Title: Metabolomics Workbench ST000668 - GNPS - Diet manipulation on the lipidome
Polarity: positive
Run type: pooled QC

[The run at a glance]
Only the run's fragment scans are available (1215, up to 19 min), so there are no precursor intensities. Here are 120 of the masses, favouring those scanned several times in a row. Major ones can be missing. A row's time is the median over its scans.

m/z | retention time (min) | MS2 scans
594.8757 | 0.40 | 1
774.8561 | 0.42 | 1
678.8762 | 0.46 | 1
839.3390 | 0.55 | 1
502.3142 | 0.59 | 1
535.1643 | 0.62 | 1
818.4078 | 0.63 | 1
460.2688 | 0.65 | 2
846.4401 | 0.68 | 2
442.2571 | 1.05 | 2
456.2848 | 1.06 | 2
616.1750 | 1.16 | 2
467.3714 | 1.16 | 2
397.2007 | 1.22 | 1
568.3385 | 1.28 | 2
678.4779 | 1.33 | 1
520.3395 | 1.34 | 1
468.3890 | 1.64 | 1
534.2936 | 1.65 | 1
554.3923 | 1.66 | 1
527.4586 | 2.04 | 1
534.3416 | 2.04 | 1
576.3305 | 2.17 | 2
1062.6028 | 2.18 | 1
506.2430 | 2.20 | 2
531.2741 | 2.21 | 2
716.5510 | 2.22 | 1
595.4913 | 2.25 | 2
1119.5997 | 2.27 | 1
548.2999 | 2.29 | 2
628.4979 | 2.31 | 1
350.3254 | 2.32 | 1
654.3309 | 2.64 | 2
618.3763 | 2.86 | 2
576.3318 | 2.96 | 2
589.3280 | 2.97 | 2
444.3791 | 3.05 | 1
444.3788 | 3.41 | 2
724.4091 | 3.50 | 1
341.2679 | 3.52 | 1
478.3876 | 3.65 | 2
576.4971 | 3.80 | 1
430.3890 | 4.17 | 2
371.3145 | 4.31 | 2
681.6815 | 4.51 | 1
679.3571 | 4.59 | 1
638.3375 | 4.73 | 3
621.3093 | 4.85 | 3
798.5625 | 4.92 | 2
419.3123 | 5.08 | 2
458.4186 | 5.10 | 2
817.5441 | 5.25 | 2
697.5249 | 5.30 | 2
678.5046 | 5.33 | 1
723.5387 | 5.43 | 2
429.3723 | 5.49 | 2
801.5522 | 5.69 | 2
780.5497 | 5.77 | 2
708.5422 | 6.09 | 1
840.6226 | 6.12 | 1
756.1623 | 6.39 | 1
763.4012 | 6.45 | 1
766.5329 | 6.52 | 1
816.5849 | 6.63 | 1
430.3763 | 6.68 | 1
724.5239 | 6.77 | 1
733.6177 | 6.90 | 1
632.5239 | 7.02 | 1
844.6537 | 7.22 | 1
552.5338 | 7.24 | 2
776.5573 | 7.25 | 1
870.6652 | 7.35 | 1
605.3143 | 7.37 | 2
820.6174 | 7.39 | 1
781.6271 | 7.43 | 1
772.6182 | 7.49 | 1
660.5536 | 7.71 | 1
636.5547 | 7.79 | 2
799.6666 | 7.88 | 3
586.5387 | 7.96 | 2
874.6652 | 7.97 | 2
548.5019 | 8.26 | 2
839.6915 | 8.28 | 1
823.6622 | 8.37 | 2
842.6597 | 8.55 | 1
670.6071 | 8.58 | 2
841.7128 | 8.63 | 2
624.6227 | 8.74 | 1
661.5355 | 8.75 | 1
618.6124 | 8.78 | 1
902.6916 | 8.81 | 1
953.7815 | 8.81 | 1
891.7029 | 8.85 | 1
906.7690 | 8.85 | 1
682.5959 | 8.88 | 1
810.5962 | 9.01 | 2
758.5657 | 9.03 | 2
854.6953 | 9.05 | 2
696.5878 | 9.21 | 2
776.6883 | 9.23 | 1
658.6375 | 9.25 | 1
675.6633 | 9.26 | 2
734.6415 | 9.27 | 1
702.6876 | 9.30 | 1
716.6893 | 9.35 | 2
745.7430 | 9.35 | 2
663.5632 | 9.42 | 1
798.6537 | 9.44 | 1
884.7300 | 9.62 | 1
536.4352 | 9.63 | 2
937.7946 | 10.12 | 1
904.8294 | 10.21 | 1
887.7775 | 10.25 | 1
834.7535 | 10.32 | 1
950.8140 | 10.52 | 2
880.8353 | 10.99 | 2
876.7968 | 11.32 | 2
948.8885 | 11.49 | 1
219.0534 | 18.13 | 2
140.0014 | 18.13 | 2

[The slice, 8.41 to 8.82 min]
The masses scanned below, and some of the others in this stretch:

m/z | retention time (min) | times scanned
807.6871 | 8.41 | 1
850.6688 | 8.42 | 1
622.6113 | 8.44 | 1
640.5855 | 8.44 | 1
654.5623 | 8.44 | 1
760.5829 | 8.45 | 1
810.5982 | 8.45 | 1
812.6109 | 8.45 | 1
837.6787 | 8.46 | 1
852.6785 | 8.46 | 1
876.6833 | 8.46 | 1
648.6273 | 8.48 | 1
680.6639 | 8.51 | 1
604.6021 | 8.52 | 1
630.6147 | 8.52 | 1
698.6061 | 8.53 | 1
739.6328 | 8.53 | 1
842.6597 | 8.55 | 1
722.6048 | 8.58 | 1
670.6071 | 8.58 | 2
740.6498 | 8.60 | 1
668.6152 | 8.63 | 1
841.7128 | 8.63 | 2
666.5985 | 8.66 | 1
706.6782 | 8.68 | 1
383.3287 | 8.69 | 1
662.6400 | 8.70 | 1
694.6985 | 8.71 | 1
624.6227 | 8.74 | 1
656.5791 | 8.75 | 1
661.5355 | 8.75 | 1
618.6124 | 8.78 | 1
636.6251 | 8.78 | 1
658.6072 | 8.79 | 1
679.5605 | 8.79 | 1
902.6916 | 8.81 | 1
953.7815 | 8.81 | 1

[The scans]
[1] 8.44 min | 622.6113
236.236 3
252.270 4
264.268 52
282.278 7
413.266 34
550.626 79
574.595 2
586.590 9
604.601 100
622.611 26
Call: Lipid: Cer 18:1;O2/22:0 (C40H79NO3, [M+H]+).
Annotated peaks:
  m/z 622.611 C40H80NO3+ (precursor)
  m/z 604.601 C40H78NO2+ (loss of H2O)
  m/z 586.590 C40H76NO+ (loss of 2 H2O)
  m/z 550.626 C38H80N+ (loss of C2O3)
  m/z 282.278 C18H36NO+
  m/z 264.268 C18H34N+

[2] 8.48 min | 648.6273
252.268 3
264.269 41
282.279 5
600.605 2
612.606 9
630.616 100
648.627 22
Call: The fragments point to ceramide: Cer 18:1;O2/24:1, C42H81NO3, [M+H]+. Double-bond positions are not determined.
Annotated peaks:
  m/z 648.627 C42H82NO3+ (precursor)
  m/z 630.616 C42H80NO2+ (loss of H2O)
  m/z 612.606 C42H78NO+ (loss of 2 H2O)
  m/z 282.279 C18H36NO+
  m/z 264.269 C18H34N+

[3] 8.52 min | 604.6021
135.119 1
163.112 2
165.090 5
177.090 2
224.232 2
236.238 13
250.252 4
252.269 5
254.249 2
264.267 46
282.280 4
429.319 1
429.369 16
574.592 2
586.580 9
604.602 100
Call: Elutes with scan 1, and the two masses fit one molecule, C40H79NO3, as [M+H]+ there and [M+H-H2O]+ here. The ion is then C40H78NO2+.
Annotated peaks:
  m/z 604.602 C40H78NO2+ (precursor)
  m/z 282.280 C18H36NO+
  m/z 264.267 C18H34N+
  m/z 254.249 C16H32NO+
  m/z 252.269 C17H34N+
  m/z 250.252 C17H32N+
  m/z 236.238 C16H30N+
  m/z 165.090 C10H13O2+

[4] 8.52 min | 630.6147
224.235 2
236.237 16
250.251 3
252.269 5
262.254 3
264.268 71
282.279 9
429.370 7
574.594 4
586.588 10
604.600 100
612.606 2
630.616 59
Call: Formula only (level 4): ion C42H80NO2+; adduct uncertain.
Annotated peaks:
  m/z 630.616 C42H80NO2+ (precursor)
  m/z 604.600 C40H78NO2+ (loss of C2H2)
  m/z 586.588 C40H76NO+ (loss of C2H4O)
  m/z 282.279 C18H36NO+
  m/z 264.268 C18H34N+
  m/z 252.269 C17H34N+
  m/z 236.237 C16H30N+

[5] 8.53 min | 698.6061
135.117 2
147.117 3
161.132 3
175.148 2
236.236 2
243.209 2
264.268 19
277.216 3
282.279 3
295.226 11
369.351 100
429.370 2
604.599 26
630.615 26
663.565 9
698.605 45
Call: Ion formula C45H80NO4+; adduct and structure open. (p = 0.95). Likely class: Steroids and steroid derivatives.
Annotated peaks:
  m/z 698.605 C45H80NO4+ (precursor)
  m/z 663.565 C45H75O3+ (loss of H2O + NH3)
  m/z 369.351 C27H45+
  m/z 295.226 C18H31O3+
  m/z 264.268 C18H34N+

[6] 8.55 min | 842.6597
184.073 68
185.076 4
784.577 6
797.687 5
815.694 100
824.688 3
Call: Level 3: PC 40:2 | C48H92NO8P | [M+H]+.
Annotated peaks:
  m/z 784.577 C44H83NO8P+ (loss of C4H10)
  m/z 184.073 C5H15NO4P+

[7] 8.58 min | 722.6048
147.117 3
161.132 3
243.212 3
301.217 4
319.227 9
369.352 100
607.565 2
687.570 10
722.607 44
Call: [M+NH4]+ of CE 20:4;O2, C47H76O4. (p = 0.93).
Annotated peaks:
  m/z 722.607 C47H80NO4+ (precursor)
  m/z 687.570 C47H75O3+ (loss of H2O + NH3)
  m/z 369.352 C27H45+
  m/z 319.227 C20H31O3+
  m/z 301.217 C20H29O2+

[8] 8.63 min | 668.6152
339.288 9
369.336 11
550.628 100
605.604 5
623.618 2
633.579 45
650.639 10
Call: Best ion formula, uncertain: C41H82NO5+. (p = 0.84). Likely class: Glycerolipids.
Annotated peaks:
  m/z 633.579 C41H77O4+ (loss of H2O + NH3)
  m/z 550.628 C38H80N+
  m/z 369.336 C23H45O3+
  m/z 339.288 C21H39O3+

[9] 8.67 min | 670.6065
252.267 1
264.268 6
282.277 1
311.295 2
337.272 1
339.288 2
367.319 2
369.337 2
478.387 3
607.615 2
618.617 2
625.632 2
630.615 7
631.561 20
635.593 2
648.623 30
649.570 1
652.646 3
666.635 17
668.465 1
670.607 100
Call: Best ion formula, uncertain: C42H81NNaO3+. A better scan would help confirm this.

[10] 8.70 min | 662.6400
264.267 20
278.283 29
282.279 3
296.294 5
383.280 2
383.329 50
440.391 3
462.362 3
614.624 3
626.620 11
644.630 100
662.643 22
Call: Best ion formula, uncertain: C43H84NO3+. A better scan would help confirm this. (p = 0.69).
Annotated peaks:
  m/z 662.643 C43H84NO3+ (precursor)
  m/z 644.630 C43H82NO2+ (loss of H2O)
  m/z 626.620 C43H80NO+ (loss of 2 H2O)
  m/z 296.294 C19H38NO+
  m/z 278.283 C19H36N+
  m/z 264.267 C18H34N+

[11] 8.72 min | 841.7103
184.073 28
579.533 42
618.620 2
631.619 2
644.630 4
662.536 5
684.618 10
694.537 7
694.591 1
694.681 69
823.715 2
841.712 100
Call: A weak lead: SM 44:2;O2, C49H97N2O6P, [M+H]+. A better scan would help confirm this. (p = 0.69).
Annotated peaks:
  m/z 841.712 C49H98N2O6P+ (precursor)
  m/z 694.681 C48H88NO+
  m/z 184.073 C5H15NO4P+

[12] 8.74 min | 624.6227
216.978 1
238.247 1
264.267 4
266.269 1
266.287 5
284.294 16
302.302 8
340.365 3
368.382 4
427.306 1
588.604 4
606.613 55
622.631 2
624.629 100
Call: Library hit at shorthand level: Cer 40:0;O2 | C40H81NO3 | [M+H]+. Belongs to ceramide.
Annotated peaks:
  m/z 624.629 C40H82NO3+ (precursor)
  m/z 606.613 C40H80NO2+ (loss of H2O)
  m/z 588.604 C40H78NO+ (loss of 2 H2O)
  m/z 284.294 C18H38NO+

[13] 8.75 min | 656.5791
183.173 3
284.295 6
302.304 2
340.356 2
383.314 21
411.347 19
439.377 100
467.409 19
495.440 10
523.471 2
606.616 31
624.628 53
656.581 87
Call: [M+NH4]+ of TG 36:0, C39H74O6 (rule-based lipid annotation).
Annotated peaks:
  m/z 656.581 C39H78NO6+ (precursor)
  m/z 495.440 C31H59O4+
  m/z 467.409 C29H55O4+
  m/z 439.377 C27H51O4+
  m/z 411.347 C25H47O4+
  m/z 383.314 C23H43O4+
  m/z 284.295 C18H38NO+

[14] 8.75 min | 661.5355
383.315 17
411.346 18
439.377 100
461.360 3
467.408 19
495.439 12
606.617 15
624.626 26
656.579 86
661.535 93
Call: Elutes with scan 13, and together they fit one molecule, C39H74O6, as [M+NH4]+ there and [M+Na]+ here. The ion is then C39H74NaO6+.

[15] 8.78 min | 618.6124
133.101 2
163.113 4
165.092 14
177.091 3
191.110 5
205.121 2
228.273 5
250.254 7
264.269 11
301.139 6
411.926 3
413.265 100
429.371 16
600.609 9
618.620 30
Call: Best ion formula, uncertain: C41H80NO2+. Much of the strong signal is not assigned to this ion.

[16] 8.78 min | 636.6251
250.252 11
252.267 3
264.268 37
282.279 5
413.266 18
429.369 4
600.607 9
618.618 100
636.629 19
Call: Level 3: Cer 18:1;O2/23:0 | C41H81NO3 | [M+H]+.
Annotated peaks:
  m/z 636.629 C41H82NO3+ (precursor)
  m/z 618.618 C41H80NO2+ (loss of H2O)
  m/z 600.607 C41H78NO+ (loss of 2 H2O)
  m/z 282.279 C18H36NO+
  m/z 264.268 C18H34N+
  m/z 250.252 C17H32N+

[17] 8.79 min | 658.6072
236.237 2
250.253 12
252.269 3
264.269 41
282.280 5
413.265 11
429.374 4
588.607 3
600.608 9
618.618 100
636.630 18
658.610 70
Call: Elutes with scan 16, and the two masses fit one molecule, C41H81NO3, as [M+H]+ there and [M+Na]+ here. So this ion is probably C41H81NNaO3+.
Annotated peaks:
  m/z 658.610 C41H81NNaO3+ (precursor)
  m/z 282.280 C18H36NO+
  m/z 264.269 C18H34N+
  m/z 250.253 C17H32N+

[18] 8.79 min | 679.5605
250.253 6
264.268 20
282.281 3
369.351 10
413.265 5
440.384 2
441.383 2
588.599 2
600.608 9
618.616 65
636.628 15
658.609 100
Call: Likely inorganic or metal-containing ion. (p = 0.80)

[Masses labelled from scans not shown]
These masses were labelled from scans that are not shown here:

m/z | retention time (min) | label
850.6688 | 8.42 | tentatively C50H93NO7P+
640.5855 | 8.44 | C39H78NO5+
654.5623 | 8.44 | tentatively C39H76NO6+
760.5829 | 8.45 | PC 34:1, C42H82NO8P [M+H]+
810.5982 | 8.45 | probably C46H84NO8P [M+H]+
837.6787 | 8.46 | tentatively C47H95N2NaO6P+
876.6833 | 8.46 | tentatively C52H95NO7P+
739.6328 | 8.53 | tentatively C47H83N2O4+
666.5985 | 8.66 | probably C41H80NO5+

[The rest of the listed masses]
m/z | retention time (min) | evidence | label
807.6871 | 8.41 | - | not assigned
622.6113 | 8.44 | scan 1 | Cer 18:1;O2/22:0, C40H79NO3 [M+H]+
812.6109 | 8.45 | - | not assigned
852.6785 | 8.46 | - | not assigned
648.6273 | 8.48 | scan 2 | Cer 18:1;O2/24:1, C42H81NO3 [M+H]+
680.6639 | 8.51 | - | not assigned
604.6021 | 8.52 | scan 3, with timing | probably [M+H-H2O]+ of the molecule that gives 622.6113 (Cer 18:1;O2/22:0)
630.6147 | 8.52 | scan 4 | C42H80NO2+
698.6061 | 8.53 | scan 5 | C45H80NO4+
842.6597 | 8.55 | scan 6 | PC 40:2, C48H92NO8P [M+H]+
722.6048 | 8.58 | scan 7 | CE 20:4;O2, C47H76O4 [M+NH4]+
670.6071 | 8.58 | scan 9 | tentatively C42H81NNaO3+
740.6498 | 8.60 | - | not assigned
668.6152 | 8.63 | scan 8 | tentatively C41H82NO5+
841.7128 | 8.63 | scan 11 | tentatively SM 44:2;O2, C49H97N2O6P [M+H]+
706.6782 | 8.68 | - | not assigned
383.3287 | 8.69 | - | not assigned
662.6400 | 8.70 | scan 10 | tentatively C43H84NO3+
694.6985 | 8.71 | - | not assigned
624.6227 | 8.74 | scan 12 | putatively Cer 40:0;O2, C40H81NO3 [M+H]+
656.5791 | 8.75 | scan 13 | TG 36:0, C39H74O6 [M+NH4]+
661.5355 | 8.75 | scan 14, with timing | probably [M+Na]+ of the molecule that gives 656.5791 (TG 36:0)
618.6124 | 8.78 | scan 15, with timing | probably [M+H-H2O]+ of the molecule that gives 636.6251 (Cer 18:1;O2/23:0)
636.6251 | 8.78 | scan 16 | Cer 18:1;O2/23:0, C41H81NO3 [M+H]+
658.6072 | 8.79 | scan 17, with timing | probably [M+Na]+ of the molecule that gives 636.6251 (Cer 18:1;O2/23:0)
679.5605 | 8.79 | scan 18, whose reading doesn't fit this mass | not assigned
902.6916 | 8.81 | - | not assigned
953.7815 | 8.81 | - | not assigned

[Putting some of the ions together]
- At 8.44 min, 2 masses probably come from one molecule, Cer 18:1;O2/22:0 (C40H79NO3): 622.6113 [M+H]+ and 604.6021 [M+H-H2O]+.
- At 8.75 min, 2 masses probably come from one molecule, TG 36:0 (C39H74O6): 656.5791 [M+NH4]+ and 661.5355 [M+Na]+.
- At 8.78 min, 3 masses probably come from one molecule, Cer 18:1;O2/23:0 (C41H81NO3): 636.6251 [M+H]+, 658.6072 [M+Na]+ and 618.6124 [M+H-H2O]+.